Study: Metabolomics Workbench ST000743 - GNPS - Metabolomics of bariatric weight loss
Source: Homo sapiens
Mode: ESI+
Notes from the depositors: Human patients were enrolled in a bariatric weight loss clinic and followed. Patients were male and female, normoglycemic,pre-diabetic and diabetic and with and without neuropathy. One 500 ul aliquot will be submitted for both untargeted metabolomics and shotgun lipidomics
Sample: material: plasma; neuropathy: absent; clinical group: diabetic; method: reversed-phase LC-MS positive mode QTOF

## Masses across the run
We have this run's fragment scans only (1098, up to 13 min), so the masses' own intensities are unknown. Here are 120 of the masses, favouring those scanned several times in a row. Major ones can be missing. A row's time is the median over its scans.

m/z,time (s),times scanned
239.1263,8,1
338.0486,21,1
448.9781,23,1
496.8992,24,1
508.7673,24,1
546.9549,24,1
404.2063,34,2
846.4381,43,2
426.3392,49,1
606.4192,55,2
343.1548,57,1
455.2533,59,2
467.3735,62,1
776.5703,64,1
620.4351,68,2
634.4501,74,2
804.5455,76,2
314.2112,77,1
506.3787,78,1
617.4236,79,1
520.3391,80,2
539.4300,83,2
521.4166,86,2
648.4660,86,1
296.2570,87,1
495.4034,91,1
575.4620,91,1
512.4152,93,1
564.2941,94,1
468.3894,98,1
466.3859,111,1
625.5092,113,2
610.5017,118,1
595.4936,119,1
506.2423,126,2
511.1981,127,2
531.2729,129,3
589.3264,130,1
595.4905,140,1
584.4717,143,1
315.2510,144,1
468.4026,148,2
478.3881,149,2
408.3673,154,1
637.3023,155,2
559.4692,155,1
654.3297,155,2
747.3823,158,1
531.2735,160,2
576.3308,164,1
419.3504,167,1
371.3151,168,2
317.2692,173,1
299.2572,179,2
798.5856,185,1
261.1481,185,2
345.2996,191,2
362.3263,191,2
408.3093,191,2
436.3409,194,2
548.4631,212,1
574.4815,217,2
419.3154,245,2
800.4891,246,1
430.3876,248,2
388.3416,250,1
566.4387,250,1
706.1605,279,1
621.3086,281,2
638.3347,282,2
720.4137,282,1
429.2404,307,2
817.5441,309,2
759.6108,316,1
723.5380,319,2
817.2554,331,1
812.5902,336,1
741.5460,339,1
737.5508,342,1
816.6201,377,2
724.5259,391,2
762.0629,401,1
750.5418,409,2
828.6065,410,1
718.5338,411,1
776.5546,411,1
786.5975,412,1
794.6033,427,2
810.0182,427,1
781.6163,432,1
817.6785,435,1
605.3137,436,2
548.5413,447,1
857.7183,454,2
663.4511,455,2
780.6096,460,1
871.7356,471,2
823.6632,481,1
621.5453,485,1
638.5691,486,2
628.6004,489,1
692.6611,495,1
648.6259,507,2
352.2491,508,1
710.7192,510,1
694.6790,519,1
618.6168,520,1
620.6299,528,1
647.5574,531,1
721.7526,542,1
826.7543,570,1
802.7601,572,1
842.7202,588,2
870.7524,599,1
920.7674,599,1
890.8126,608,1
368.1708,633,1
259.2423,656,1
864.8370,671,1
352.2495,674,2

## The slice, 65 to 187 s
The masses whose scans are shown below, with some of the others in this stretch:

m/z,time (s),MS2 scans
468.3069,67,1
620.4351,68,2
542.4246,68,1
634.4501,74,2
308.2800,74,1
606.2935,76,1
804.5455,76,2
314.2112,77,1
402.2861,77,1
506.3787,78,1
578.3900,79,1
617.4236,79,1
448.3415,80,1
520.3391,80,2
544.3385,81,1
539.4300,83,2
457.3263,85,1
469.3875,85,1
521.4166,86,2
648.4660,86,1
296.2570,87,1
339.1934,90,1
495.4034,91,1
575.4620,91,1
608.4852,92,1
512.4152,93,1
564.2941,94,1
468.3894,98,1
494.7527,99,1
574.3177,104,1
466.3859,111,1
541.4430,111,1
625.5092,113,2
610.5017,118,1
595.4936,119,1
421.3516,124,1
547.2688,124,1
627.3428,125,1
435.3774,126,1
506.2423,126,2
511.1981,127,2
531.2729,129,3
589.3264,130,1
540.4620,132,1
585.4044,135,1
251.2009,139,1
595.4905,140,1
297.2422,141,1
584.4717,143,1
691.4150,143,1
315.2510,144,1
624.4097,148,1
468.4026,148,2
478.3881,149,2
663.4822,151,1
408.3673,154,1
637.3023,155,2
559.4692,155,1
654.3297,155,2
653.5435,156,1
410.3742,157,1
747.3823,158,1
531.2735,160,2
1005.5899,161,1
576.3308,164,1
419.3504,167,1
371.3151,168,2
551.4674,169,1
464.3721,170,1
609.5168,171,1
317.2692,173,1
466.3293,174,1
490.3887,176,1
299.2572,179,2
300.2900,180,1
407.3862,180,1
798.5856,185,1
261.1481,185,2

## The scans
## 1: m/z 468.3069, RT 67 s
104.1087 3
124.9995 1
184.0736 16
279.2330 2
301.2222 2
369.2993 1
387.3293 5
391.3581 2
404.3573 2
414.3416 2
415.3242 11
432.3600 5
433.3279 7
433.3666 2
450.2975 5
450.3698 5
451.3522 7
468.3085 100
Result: Composition C22H47NO7P+; not identified further.

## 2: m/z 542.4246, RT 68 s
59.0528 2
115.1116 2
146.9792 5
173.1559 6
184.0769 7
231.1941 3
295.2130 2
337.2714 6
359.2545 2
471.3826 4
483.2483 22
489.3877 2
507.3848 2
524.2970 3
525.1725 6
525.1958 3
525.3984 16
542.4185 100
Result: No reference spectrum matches. No confident formula. Neutral losses: NH3 to 525.3984.

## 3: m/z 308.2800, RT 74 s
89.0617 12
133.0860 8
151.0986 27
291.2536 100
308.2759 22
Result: Tentative composition C16H38NO4+. Confidence 0.69.
Structure candidates for C16H34O4 [M+NH4]+, most likely first: 2-[2-(2-decoxyethoxy)ethoxy]ethanol, CCCCCCCCCCOCCOCCOCCO (20%) | 2-[2-[2-(3-methylnonoxy)ethoxy]ethoxy]ethanol, CCCCCCC(C)CCOCCOCCOCCO (4%) | 2-[2-[2-(8-methylnonoxy)ethoxy]ethoxy]ethanol, CC(C)CCCCCCCOCCOCCOCCO (4%) | 2-[2-[2-(2-methylnonoxy)ethoxy]ethoxy]ethanol, CCCCCCCC(C)COCCOCCOCCO (3%) | other (69%)
Peak assignments: 291.2536 = C16H35O4+

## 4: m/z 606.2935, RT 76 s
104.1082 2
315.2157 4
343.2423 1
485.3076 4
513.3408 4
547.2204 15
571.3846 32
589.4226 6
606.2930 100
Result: Tentative composition C30H50KNO7P+. This ion alone may not settle the call.

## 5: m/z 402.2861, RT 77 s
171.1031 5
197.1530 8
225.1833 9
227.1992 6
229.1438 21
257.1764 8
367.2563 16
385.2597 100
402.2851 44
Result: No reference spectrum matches. No confident formula. Neutral losses: NH3 to 385.2597.

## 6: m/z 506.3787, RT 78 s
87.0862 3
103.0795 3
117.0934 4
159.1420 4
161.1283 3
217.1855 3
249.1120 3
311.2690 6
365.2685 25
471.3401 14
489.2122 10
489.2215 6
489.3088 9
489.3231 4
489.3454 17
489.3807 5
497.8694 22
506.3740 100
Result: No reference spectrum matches. No confident formula.

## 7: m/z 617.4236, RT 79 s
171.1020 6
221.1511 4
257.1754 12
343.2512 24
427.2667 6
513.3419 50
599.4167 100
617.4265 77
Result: Tentative composition C33H61O10+. This ion alone may not settle the call. Confidence 0.72.
Peak assignments: 171.1020 = C9H15O3+ | 257.1754 = C14H25O4+ | 427.2667 = C23H39O7+ | 513.3419 = C28H49O8+ | 599.4167 = C33H59O9+ | 617.4265 = C33H61O10+ precursor

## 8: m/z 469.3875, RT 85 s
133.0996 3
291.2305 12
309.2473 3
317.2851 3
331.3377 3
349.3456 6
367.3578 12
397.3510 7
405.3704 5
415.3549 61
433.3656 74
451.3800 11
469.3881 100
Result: Likely formula C28H52O5 ([M+H]+, ion C28H53O5+). Confidence 0.87.
Peak assignments: 331.3377 = C24H43+ | 349.3456 = C24H45O+ | 367.3578 = C24H47O2+ | 415.3549 = C28H47O2+ | 433.3656 = C28H49O3+ | 451.3800 = C28H51O4+ | 469.3881 = C28H53O5+ precursor

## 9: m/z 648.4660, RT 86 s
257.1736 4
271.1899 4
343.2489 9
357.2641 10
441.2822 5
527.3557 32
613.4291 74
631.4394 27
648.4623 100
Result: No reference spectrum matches. No confident formula. Neutral losses: NH3 to 631.4394, H2O + NH3 to 613.4291.

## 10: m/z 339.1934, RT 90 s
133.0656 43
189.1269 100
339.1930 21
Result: Composition C22H27O3+; not identified further. Confidence 0.99.
Peak assignments: 133.0656 = C9H9O+ | 189.1269 = C13H17O+ | 339.1930 = C22H27O3+ precursor

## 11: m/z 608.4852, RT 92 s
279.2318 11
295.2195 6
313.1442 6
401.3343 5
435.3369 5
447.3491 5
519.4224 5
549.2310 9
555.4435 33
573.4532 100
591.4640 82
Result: C36H66NO6+ fits the precursor's mass; [M+H]+ of C36H65NO6. Structure not assigned.
Peak assignments: 279.2318 = C18H31O2+ | 447.3491 = C28H47O4+ | 519.4224 = C36H55O2+ | 555.4435 = C36H59O4+ | 573.4532 = C36H61O5+ | 591.4640 = C36H63O6+

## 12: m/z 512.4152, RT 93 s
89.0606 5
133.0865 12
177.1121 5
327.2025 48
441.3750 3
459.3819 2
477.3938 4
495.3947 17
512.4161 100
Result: Likely formula C26H54O8 ([M+NH4]+, ion C26H58NO8+). Confidence 0.97.
Structure candidates for C26H54O8 [M+NH4]+, most likely first: Dodecylheptaglycol, CCCCCCCCCCCCOCCOCCOCCOCCOCCOCCOCCO (18%) | CCCCCCCCCCC(C)OCCOCCOCCOCCOCCOCCOCCO (in silico) (7%) | CCCCCCCC(CCCC)OCCOCCOCCOCCOCCOCCOCCO (6%) | other (69%)
Peak assignments: 89.0606 = C4H9O2+ | 133.0865 = C6H13O3+ | 177.1121 = C8H17O4+ | 327.2025 = C14H31O8+ | 512.4161 = C26H58NO8+ precursor

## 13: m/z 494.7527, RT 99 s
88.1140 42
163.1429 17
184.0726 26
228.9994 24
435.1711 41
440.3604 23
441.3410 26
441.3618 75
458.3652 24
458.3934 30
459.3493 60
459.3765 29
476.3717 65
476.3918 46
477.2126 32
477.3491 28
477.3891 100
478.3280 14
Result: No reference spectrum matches. No confident formula.

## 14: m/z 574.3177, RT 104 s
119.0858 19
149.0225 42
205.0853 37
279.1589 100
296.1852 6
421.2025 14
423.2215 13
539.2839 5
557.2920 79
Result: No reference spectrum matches. Tentative formulas, best first: C32H48NO6S+ 0.28. Neutral losses: NH3 to 557.2920. By mass alone: 119.0858 C9H11+.

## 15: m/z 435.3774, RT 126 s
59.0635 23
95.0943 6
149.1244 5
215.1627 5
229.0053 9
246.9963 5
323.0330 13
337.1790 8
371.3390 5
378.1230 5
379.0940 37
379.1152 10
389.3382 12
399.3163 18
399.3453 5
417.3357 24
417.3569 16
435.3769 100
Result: Tentative composition C23H51N2O5+. This ion alone may not settle the call.

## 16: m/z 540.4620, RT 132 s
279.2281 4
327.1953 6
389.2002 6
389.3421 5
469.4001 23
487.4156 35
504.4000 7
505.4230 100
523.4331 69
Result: Tentative composition C32H62NO5+. Confidence 0.73.
Peak assignments: 487.4156 = C32H55O3+ | 505.4230 = C32H57O4+ | 523.4331 = C32H59O5+

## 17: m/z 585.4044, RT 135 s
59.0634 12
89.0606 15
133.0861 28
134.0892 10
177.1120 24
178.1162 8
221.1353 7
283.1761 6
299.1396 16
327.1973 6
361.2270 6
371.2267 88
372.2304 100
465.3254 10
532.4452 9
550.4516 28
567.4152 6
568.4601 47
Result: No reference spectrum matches. No confident formula. By mass alone: 133.0861 C6H13O3+, 89.0606 C4H9O2+.

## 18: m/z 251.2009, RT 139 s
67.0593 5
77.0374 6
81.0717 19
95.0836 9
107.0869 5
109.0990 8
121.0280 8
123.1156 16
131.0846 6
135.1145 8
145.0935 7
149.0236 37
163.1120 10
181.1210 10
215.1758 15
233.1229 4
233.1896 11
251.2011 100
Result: Tentative composition C16H27O2+. This scan alone may not settle the call.

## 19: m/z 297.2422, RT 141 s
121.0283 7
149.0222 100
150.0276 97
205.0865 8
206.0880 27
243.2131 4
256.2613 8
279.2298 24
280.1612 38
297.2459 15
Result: Tentative composition C18H33O3+. This ion alone may not settle the call. Some main peaks are unassigned, so the spectrum may be mixed.

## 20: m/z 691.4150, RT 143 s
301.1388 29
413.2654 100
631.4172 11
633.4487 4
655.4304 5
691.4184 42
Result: Likely formula C40H60O8 ([M+Na]+, ion C40H60NaO8+). Confidence 0.73.
Peak assignments: 413.2654 = C24H38NaO4+ | 691.4184 = C40H60NaO8+ precursor

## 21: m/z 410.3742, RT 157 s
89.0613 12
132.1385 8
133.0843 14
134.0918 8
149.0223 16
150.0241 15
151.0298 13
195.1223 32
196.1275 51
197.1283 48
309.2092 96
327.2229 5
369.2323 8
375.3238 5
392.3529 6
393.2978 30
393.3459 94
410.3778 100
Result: Tentative composition C22H50NO5+. The selected precursor is its M+2 isotope peak.

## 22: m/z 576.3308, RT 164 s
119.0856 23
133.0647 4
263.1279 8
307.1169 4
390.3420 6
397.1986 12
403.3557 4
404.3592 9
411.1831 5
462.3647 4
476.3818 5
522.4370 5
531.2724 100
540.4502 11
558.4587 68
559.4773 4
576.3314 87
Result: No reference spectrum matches. No confident formula. Neutral losses: C2H7N to 531.2724. By mass alone: 119.0856 C9H11+.

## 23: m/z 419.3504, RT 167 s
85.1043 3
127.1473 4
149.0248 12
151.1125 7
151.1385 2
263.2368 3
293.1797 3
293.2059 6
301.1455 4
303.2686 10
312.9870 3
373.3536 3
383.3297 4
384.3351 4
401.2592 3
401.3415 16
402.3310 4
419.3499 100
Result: Composition C27H47O3+; not identified further.

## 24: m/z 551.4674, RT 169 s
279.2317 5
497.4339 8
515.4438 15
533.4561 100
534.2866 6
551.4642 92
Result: Tentative composition C34H63O5+. Confidence 0.69.
Structure candidates for C34H62O5 [M+H]+, most likely first: CCC(C)CC(C)CC(C)C(=O)C=C(O)C(C)CC(C)CC=CC(C)C(O)C(C)C(O)CC1CCC(C)(C)O1 (10%) | CCCCCCCCCCCC(O)C1CCC(C(O)CCCCCCCCCCCCC2=CC(C)OC2=O)O1 (in silico) (3%) | other (87%)
Peak assignments: 279.2317 = C18H31O2+ | 497.4339 = C34H57O2+ | 515.4438 = C34H59O3+ | 533.4561 = C34H61O4+ | 551.4642 = C34H63O5+ precursor

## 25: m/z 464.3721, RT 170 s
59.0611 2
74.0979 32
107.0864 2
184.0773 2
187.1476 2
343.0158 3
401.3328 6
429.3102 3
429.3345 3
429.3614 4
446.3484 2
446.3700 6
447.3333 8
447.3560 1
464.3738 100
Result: Tentative composition C28H50NO4+. This scan alone may not settle the call.

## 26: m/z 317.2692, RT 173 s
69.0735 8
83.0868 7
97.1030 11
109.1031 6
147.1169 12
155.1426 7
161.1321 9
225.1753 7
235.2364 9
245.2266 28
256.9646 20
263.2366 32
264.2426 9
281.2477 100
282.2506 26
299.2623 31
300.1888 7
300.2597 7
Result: Tentatively 9,10-Dihydroxystearic acid, CCCCCCCCC(O)C(O)CCCCCCCC(=O)O or a related isomer (C18H36O4, [M+H]+). Confidence 0.62. Likely class: Fatty Acyls.
Structure candidates for C18H36O4 [M+H]+, most likely first: 9,10-Dihydroxystearic acid, CCCCCCCCC(O)C(O)CCCCCCCC(=O)O (31%) | 10,11-dihydroxy stearic acid, CCCCCCCC(O)C(O)CCCCCCCCC(=O)O (4%) | other (65%)
Peak assignments: 147.1169 = C11H15+ | 155.1426 = C10H19O+ | 161.1321 = C12H17+ | 245.2266 = C18H29+ | 263.2366 = C18H31O+ | 281.2477 = C18H33O2+

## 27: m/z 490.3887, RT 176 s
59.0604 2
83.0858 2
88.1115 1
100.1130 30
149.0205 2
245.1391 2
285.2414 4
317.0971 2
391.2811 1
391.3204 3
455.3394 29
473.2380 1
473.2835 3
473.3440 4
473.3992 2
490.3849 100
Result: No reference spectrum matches. Tentative formulas, best first: C30H52NO4+ 0.93. The first would be C30H51NO4 as [M+H]+. If C30H52NO4+: fragment formulas: 391.3204 C25H43O3+, 285.2414 C17H33O3+, 100.1130 C6H14N+, 88.1115 C5H14N+, 83.0858 C6H11+.

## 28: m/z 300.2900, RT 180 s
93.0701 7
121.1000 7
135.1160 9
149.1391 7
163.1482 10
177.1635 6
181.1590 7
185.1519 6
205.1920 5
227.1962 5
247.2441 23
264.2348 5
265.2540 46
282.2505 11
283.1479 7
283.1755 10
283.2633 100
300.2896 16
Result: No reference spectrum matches. Tentative formulas, best first: C18H38NO2+ 0.73. The first would be C18H37NO2 as [M+H]+. If C18H38NO2+: assigned ions: 283.2633 C18H35O2+, 265.2540 C18H33O+, 163.1482 C12H19+, 135.1160 C10H15+, 93.0701 C7H9+. Neutral losses: NH3 to 283.2633, H2O + NH3 to 265.2540.

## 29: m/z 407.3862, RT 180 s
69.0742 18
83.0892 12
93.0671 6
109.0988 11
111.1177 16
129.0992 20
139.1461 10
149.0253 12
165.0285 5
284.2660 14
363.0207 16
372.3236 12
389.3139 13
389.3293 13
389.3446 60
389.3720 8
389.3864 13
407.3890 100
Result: Tentative composition C27H51O2+. Possibly formed in the source.

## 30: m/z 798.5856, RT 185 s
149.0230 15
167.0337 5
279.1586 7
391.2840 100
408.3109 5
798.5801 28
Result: Likely formula C24H38O4 ([2M+NH4]+, ion C48H80NO8+). This ion alone may not settle the call. Confidence 0.81.
Peak assignments: 149.0230 = C8H5O3+ | 167.0337 = C8H7O4+ | 279.1586 = C16H23O4+ | 391.2840 = C24H39O4+ | 408.3109 = C24H42NO4+ | 798.5801 = C48H80NO8+ precursor

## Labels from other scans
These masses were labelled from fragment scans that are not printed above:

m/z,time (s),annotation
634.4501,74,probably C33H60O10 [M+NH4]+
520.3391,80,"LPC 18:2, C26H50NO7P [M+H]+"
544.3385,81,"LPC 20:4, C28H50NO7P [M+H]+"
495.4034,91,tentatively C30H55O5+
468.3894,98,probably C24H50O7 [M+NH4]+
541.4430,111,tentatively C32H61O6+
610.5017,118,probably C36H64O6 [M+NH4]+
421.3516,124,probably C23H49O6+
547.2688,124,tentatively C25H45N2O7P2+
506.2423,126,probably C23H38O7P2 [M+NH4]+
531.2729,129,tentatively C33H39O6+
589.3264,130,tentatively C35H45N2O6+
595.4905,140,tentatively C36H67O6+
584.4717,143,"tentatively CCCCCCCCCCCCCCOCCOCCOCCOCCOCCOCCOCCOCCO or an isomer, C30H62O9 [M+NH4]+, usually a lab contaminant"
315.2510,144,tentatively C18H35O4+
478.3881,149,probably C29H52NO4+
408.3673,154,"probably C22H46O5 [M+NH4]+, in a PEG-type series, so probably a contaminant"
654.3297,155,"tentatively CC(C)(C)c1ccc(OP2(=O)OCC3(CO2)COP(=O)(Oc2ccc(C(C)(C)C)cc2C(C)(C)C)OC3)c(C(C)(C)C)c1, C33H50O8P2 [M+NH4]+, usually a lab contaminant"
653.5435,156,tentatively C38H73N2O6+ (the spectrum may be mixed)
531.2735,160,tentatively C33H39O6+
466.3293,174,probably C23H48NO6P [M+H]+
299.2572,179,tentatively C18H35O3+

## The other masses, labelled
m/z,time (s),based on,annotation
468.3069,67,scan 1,probably C22H47NO7P+
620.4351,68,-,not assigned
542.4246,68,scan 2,not assigned
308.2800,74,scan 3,tentatively C16H38NO4+
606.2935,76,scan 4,tentatively C30H50KNO7P+
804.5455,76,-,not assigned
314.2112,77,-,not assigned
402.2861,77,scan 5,not assigned
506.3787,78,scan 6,not assigned
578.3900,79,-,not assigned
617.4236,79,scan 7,tentatively C33H61O10+
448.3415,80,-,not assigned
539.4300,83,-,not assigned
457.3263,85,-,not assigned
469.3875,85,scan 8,probably C28H52O5 [M+H]+
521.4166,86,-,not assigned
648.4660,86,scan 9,not assigned
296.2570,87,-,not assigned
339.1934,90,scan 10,C22H27O3+
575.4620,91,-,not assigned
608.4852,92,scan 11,probably C36H65NO6 [M+H]+
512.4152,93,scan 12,probably C26H54O8 [M+NH4]+
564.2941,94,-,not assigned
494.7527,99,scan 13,not assigned
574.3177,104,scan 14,not assigned
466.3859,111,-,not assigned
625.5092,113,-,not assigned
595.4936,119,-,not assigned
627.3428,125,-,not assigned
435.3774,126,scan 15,tentatively C23H51N2O5+
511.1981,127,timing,probably [M+Na]+ of the molecule that gives 506.2423 (C23H38O7P2)
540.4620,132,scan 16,tentatively C32H62NO5+
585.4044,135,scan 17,not assigned
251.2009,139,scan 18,tentatively C16H27O2+
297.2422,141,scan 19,tentatively C18H33O3+ (the spectrum may be mixed)
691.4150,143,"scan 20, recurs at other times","probably C40H60O8 [M+Na]+ (perhaps background, or a peak's tail)"
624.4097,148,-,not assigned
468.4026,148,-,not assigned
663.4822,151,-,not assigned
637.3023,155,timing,"probably [M+H]+ of the molecule that gives 654.3297 (C33H50O8P2), usually a lab contaminant"
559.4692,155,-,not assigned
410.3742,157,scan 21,perhaps an isotope peak of C22H50NO5+
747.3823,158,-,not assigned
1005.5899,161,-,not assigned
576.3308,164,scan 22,not assigned
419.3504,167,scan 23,probably C27H47O3+
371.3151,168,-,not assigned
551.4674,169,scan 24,tentatively C34H63O5+
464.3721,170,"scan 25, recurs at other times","tentatively C28H50NO4+ (perhaps background, or a peak's tail)"
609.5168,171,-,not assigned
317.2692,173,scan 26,"tentatively 9,10-Dihydroxystearic acid or an isomer, C18H36O4 [M+H]+"
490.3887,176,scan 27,not assigned
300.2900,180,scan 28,not assigned
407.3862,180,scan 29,tentatively C27H51O2+
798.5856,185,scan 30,probably C24H38O4 [2M+NH4]+
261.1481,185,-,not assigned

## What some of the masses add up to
- At 126 s, 2 masses probably come from one molecule, C23H38O7P2: 506.2423 [M+NH4]+ and 511.1981 [M+Na]+.
- At 155 s, 2 masses probably come from one molecule, tentatively CC(C)(C)c1ccc(OP2(=O)OCC3(CO2)COP(=O)(Oc2ccc(C(C)(C)C)cc2C(C)(C)C)OC3)c(C(C)(C)C)c1 (C33H50O8P2), usually a lab contaminant: 654.3297 [M+NH4]+ and 637.3023 [M+H]+.